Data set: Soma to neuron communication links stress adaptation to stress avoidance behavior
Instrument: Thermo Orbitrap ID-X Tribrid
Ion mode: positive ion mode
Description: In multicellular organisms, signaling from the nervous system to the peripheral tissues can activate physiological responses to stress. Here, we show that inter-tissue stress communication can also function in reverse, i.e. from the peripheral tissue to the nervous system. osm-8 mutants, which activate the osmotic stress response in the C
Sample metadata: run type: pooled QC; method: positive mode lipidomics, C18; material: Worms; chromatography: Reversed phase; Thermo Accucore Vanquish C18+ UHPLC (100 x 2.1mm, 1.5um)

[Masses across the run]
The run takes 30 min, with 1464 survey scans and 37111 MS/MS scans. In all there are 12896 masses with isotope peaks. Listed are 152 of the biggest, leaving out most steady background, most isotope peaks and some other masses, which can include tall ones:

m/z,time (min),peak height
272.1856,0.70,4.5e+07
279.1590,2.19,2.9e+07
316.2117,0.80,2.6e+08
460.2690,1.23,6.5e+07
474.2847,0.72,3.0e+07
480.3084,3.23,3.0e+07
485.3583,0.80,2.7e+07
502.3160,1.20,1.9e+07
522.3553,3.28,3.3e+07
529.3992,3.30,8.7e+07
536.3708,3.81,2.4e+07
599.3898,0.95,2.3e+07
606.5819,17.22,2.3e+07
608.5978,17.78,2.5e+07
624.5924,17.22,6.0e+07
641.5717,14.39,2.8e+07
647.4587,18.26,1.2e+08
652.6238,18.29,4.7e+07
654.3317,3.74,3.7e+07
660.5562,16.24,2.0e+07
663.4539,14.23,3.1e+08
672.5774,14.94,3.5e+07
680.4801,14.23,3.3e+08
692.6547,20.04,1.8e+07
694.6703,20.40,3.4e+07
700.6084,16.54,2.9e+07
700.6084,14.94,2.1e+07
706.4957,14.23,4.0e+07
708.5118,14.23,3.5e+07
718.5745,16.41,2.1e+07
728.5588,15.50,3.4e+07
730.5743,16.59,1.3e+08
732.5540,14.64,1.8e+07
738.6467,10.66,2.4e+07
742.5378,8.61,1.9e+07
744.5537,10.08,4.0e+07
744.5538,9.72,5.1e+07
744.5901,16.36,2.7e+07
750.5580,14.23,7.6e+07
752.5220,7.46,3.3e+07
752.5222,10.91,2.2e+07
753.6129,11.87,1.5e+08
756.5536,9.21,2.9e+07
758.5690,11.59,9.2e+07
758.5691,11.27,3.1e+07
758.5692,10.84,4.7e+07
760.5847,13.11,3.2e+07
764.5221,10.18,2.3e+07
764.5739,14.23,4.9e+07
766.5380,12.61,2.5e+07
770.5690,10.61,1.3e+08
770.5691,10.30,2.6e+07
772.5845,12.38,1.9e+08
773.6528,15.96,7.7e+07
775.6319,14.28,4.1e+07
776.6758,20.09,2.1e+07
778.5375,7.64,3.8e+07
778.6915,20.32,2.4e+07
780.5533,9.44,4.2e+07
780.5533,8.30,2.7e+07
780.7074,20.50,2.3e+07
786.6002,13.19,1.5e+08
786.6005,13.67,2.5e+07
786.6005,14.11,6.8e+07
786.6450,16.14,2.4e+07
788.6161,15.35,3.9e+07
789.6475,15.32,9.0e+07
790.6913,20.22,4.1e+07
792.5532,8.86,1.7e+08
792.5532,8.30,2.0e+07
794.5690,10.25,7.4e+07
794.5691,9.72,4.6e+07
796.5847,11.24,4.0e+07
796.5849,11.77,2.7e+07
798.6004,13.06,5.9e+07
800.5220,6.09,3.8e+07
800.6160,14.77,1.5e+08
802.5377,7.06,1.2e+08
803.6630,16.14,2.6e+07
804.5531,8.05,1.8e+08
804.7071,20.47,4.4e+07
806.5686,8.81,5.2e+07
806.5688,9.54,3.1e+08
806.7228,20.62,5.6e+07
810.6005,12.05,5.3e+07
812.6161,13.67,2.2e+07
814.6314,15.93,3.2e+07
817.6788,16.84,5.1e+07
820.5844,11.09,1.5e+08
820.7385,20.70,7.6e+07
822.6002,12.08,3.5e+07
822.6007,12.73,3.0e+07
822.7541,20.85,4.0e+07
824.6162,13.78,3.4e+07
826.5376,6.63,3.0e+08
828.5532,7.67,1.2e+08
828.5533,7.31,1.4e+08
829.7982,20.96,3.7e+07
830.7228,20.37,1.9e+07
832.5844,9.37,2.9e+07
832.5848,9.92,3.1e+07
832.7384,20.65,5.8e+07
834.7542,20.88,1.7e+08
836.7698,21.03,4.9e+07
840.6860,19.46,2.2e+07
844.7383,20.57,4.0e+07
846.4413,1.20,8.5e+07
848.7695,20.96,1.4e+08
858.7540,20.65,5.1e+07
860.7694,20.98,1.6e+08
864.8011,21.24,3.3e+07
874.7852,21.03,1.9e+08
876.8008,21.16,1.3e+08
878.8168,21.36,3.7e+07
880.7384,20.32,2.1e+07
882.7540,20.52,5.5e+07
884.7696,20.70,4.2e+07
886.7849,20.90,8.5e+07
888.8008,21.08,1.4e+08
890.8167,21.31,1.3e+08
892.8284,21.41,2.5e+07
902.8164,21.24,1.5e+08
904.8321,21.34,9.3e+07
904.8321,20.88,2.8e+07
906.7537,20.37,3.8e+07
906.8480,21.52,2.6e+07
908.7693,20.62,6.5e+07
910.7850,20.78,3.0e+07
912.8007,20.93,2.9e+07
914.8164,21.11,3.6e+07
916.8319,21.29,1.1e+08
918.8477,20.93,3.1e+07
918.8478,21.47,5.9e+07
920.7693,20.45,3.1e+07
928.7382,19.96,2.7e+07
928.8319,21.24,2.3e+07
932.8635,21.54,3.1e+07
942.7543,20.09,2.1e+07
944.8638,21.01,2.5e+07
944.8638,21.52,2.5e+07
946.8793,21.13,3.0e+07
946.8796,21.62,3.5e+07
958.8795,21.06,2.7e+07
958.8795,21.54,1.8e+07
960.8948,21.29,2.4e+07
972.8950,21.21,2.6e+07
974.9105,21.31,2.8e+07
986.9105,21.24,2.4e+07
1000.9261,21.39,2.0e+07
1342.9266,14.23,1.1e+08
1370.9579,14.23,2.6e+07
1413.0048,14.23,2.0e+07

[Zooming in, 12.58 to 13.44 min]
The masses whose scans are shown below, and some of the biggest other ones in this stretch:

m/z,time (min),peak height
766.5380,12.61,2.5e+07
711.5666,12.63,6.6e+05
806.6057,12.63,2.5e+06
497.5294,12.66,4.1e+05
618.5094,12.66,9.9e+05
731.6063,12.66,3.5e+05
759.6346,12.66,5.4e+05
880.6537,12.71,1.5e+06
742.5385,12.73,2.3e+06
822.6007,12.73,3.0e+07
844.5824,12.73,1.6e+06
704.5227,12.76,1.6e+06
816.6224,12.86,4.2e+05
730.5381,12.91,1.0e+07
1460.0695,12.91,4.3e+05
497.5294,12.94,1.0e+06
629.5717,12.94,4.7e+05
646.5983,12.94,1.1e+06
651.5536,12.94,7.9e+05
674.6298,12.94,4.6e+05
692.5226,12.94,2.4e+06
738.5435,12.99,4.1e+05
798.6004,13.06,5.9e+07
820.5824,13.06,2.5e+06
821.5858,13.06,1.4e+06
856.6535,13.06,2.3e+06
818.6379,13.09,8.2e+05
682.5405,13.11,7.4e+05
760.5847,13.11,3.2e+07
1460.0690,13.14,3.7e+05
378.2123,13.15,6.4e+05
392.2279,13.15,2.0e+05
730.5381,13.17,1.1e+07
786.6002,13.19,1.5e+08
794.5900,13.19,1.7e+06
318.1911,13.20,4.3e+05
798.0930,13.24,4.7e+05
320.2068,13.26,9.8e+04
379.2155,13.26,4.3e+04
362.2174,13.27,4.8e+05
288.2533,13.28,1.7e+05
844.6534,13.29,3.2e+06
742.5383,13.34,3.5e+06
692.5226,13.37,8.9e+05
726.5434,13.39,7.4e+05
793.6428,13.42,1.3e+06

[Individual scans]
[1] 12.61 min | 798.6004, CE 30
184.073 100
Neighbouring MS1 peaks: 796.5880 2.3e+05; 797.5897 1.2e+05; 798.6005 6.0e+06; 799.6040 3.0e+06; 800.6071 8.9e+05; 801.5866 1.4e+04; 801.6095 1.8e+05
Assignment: Best ion formula, uncertain: C45H85NO8P+.
Assigned peaks:
184.073 = C5H15NO4P+

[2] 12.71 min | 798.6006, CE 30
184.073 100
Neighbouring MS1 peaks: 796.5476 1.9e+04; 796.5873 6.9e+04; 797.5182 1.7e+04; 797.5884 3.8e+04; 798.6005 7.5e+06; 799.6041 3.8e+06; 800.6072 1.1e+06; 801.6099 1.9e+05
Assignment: Best ion formula, uncertain: C45H85NO8P+.
Assigned peaks:
184.073 = C5H15NO4P+

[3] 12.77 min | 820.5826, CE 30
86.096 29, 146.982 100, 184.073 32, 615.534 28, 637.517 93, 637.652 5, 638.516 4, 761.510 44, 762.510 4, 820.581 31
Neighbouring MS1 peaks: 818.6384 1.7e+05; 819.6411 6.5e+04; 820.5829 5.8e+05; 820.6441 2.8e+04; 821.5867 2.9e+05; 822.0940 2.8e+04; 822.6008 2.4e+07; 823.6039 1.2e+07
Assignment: Best ion formula, uncertain: C45H84NNaO8P+.
Assigned peaks:
86.096 = C5H12N+
146.982 = C2H5NaO4P+
615.534 = C40H71O4+
761.510 = C42H75NaO8P+ (C3H9N lost)
820.581 = C45H84NNaO8P+ (precursor)

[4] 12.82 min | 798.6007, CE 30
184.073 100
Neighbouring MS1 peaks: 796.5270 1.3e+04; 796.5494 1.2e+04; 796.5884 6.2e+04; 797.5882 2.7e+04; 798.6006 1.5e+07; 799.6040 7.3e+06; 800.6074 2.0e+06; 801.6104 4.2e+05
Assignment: Best ion formula, uncertain: C45H85NO8P+.
Assigned peaks:
184.073 = C5H15NO4P+

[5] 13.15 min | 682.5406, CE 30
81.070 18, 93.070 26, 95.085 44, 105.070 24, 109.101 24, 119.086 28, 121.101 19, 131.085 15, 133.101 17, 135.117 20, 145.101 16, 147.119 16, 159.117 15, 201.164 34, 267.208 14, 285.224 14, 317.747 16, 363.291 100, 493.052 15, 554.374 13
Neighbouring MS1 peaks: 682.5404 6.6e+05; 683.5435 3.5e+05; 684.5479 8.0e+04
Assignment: Composition C43H72NO5+; not identified further. (p = 1.00).
Assigned peaks:
81.070 = C6H9+
93.070 = C7H9+
95.085 = C7H11+
105.070 = C8H9+
109.101 = C8H13+
119.086 = C9H11+
121.101 = C9H13+
131.085 = C10H11+
133.101 = C10H13+
135.117 = C10H15+
145.101 = C11H13+
159.117 = C12H15+
201.164 = C15H21+
363.291 = C26H37N+•

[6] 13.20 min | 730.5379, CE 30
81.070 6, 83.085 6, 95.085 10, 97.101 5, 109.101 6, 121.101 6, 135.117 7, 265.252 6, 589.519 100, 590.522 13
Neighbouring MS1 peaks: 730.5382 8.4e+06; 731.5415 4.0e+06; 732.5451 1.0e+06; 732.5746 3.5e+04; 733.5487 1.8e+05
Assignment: Level 3: PE 35:2 | C40H76NO8P | [M+H]+.
Assigned peaks:
81.070 = C6H9+
83.085 = C6H11+
95.085 = C7H11+
97.101 = C7H13+
109.101 = C8H13+
121.101 = C9H13+
135.117 = C10H15+
265.252 = C18H33O+
589.519 = C38H69O4+

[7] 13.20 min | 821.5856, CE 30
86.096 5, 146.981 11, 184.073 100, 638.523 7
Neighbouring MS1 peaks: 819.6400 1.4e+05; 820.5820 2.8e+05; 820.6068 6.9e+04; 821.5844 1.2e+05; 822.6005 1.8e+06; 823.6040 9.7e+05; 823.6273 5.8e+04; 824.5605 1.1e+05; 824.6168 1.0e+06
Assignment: Best ion formula, uncertain: C47H83NO8P+.

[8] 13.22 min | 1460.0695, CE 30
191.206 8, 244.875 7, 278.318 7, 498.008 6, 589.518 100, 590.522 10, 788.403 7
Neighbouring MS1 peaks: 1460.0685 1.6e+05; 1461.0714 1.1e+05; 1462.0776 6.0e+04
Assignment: Elutes with scan 6, and the two masses fit one molecule, C40H76NO8P, as [M+H]+ there and [2M+H]+ here. That would make the ion C80H153N2O16P2+.

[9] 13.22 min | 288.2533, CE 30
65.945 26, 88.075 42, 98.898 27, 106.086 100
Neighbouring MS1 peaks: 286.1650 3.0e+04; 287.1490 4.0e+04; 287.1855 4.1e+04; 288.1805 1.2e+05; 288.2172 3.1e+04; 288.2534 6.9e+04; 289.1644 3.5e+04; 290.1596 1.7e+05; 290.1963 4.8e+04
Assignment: [M+H]+ of C16H33NO3; a weak lead is Lauryl diethanolamide, CCCCCCCCCCCC(=O)N(CCO)CCO or something close to it. (p = 0.54) The spectrum may be mixed.
Assigned peaks:
88.075 = C4H10NO+
106.086 = C4H12NO2+
Structure candidates for C16H33NO3 [M+H]+, most likely first:
32% Lauryl diethanolamide, CCCCCCCCCCCC(=O)N(CCO)CCO
68% something else

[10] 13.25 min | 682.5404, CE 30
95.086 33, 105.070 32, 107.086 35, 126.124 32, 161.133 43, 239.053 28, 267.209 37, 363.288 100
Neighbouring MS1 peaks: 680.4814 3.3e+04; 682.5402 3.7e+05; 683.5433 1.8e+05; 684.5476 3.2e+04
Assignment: Likely formula C43H68O5 ([M+NH4]+, ion C43H72NO5+). (p = 0.75).
Assigned peaks:
95.086 = C7H11+
105.070 = C8H9+
107.086 = C8H11+
161.133 = C12H17+
267.209 = C20H27+
363.288 = C23H39O3+

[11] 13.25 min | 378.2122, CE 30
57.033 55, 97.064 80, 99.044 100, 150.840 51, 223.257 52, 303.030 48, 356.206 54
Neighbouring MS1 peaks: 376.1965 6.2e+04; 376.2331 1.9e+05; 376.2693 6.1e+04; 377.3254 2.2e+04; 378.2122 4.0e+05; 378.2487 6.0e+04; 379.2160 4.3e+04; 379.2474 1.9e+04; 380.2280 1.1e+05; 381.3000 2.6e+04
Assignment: Composition C17H32NO8+; not identified further. This scan alone may not settle the call. (p = 0.92).
Assigned peaks:
57.033 = C3H5O+
97.064 = C6H9O+
99.044 = C5H7O2+

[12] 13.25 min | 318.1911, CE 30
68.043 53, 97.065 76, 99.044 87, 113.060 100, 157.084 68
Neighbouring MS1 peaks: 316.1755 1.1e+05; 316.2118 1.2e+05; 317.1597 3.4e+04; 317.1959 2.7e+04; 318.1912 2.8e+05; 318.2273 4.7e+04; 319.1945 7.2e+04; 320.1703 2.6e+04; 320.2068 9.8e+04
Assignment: Likely formula C15H24O6 ([M+NH4]+, ion C15H28NO6+). This scan alone may not settle the call. (p = 0.87).
Assigned peaks:
97.065 = C6H9O+
99.044 = C5H7O2+
113.060 = C6H9O2+

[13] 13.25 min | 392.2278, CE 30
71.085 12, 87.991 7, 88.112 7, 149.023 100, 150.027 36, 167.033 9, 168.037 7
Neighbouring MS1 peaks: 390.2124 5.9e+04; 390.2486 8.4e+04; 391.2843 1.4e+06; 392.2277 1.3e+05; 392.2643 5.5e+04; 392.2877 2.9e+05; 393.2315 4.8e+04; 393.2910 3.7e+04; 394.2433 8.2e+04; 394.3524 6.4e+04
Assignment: Best ion formula, uncertain: C18H34NO8+. Another ion of the same compound would help confirm this. (p = 0.67) The spectrum may be mixed.
Assigned peaks:
71.085 = C5H11+
88.112 = C5H14N+
149.023 = C8H5O3+
167.033 = C8H7O4+

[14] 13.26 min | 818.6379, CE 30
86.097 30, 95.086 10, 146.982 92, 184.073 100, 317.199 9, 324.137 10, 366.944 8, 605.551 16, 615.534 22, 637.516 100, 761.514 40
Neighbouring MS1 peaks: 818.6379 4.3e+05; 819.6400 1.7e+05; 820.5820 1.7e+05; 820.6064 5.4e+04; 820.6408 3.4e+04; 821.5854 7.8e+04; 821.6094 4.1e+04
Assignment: Fragments with one fitting formula: 95.086 C7H11+, 86.097 C5H12N+. No formula scored well. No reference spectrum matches.

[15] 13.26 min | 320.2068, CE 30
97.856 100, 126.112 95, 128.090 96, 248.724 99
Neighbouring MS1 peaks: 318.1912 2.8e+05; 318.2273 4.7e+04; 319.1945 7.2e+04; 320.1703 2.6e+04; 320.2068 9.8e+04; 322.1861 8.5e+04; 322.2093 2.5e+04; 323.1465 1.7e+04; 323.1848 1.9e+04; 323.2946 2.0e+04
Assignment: Best ion formula, uncertain: C15H30NO6+. Another ion of the same compound would help confirm this. Much of the strong signal is not assigned to this ion.

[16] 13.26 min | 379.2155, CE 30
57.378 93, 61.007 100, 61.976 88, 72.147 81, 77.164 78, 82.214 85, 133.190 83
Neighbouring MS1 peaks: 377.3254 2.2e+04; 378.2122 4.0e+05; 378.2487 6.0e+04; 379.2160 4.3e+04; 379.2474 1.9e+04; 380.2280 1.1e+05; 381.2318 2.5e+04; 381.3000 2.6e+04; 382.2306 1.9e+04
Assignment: Best ion formula, uncertain: C17H32NO8+. The selected precursor is its M+1 isotope peak.

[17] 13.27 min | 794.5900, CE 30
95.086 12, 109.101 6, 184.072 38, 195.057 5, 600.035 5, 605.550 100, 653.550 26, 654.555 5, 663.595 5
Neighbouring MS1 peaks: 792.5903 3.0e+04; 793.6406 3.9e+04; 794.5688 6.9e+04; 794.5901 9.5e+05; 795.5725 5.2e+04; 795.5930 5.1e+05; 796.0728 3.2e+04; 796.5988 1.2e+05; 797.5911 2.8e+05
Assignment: Composition C42H85NO10P+; not identified further. (p = 0.99). Likely class: Glycerophospholipids.
Assigned peaks:
95.086 = C7H11+
109.101 = C8H13+
184.072 = C5H15NO4P+
605.550 = C39H73O4+

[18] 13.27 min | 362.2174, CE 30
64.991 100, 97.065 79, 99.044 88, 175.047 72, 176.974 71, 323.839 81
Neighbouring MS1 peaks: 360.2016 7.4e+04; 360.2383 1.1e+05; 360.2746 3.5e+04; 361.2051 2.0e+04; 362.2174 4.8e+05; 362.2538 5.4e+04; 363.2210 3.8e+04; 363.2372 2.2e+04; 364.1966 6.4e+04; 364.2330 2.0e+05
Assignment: Composition C17H32NO7+; not identified further. This scan alone may not settle the call. Much of the strong signal is not assigned to this ion.

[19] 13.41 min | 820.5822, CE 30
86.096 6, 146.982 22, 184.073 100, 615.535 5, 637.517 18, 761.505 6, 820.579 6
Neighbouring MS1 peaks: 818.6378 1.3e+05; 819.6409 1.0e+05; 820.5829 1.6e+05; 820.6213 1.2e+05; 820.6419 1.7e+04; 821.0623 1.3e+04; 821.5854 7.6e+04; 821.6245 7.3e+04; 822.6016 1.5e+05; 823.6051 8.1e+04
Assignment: Composition C45H84NNaO8P+; not identified further. (p = 0.98). Likely class: Glycerophospholipids. Another ion of the same compound would help confirm this.
Assigned peaks:
86.096 = C5H12N+
146.982 = C2H5NaO4P+
615.535 = C40H71O4+
820.579 = C45H84NNaO8P+ (precursor)

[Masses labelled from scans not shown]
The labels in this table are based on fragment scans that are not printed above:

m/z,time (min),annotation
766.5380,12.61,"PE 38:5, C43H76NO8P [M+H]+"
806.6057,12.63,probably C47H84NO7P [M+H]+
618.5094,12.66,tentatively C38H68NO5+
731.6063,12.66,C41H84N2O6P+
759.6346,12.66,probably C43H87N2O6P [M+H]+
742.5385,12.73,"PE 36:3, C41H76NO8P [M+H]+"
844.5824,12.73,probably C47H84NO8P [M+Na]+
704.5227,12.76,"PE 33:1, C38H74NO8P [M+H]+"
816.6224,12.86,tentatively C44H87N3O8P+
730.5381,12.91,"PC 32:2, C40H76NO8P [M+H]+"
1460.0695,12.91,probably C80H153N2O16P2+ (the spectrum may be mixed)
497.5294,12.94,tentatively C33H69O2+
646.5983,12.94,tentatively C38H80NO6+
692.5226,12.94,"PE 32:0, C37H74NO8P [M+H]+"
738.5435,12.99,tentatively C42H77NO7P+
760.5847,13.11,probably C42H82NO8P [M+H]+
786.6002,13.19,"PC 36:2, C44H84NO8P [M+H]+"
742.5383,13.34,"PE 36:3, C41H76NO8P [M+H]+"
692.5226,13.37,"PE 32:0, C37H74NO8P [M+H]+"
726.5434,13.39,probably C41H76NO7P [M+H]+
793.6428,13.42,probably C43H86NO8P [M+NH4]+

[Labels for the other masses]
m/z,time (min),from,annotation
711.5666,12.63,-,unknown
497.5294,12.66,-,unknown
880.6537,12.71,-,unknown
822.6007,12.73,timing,probably [M+H]+ of the molecule that gives 844.5824 (C47H84NO8P)
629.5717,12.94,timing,probably [M+H]+ of the molecule that gives 646.5983 (tentatively C38H76O6)
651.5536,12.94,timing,probably [M+Na]+ of the molecule that gives 646.5983 (tentatively C38H76O6)
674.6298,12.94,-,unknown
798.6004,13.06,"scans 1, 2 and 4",tentatively C45H85NO8P+
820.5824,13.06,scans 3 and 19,tentatively C45H84NNaO8P+
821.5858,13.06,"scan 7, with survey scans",probably an isotope peak of 820.5824
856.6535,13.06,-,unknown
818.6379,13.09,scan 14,unknown
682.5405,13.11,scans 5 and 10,probably C43H68O5 [M+NH4]+
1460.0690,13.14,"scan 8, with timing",probably [2M+H]+ of the molecule that gives 730.5381 (PE 35:2)
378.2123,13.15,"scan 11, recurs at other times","probably C17H32NO8+ (perhaps background, or a peak's tail)"
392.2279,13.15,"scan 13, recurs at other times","tentatively C18H34NO8+ (the spectrum may be mixed) (perhaps background, or a peak's tail)"
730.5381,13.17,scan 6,"PE 35:2, C40H76NO8P [M+H]+"
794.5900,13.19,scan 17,C42H85NO10P+
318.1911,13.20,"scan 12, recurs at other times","probably C15H24O6 [M+NH4]+ (perhaps background, or a peak's tail)"
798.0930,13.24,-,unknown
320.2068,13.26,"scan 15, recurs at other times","tentatively C15H30NO6+ (the spectrum may be mixed) (perhaps background, or a peak's tail)"
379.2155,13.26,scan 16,perhaps an isotope peak of C17H32NO8+
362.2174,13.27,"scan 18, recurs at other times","probably C17H32NO7+ (the spectrum may be mixed) (perhaps background, or a peak's tail)"
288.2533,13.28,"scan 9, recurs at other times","tentatively Lauryl diethanolamide or an isomer, C16H33NO3 [M+H]+ (the spectrum may be mixed), usually a lab contaminant (perhaps background, or a peak's tail)"
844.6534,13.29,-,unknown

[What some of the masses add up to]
- At 12.73 min, 2 masses probably come from one molecule, C47H84NO8P: 844.5824 [M+Na]+ and 822.6007 [M+H]+.
- At 12.94 min, 3 masses probably come from one molecule, C38H76O6: 646.5983 [M+NH4]+, 629.5717 [M+H]+ and 651.5536 [M+Na]+.
- At 13.17 min, 2 masses probably come from one molecule, PE 35:2 (C40H76NO8P): 730.5381 [M+H]+ and 1460.0690 [2M+H]+.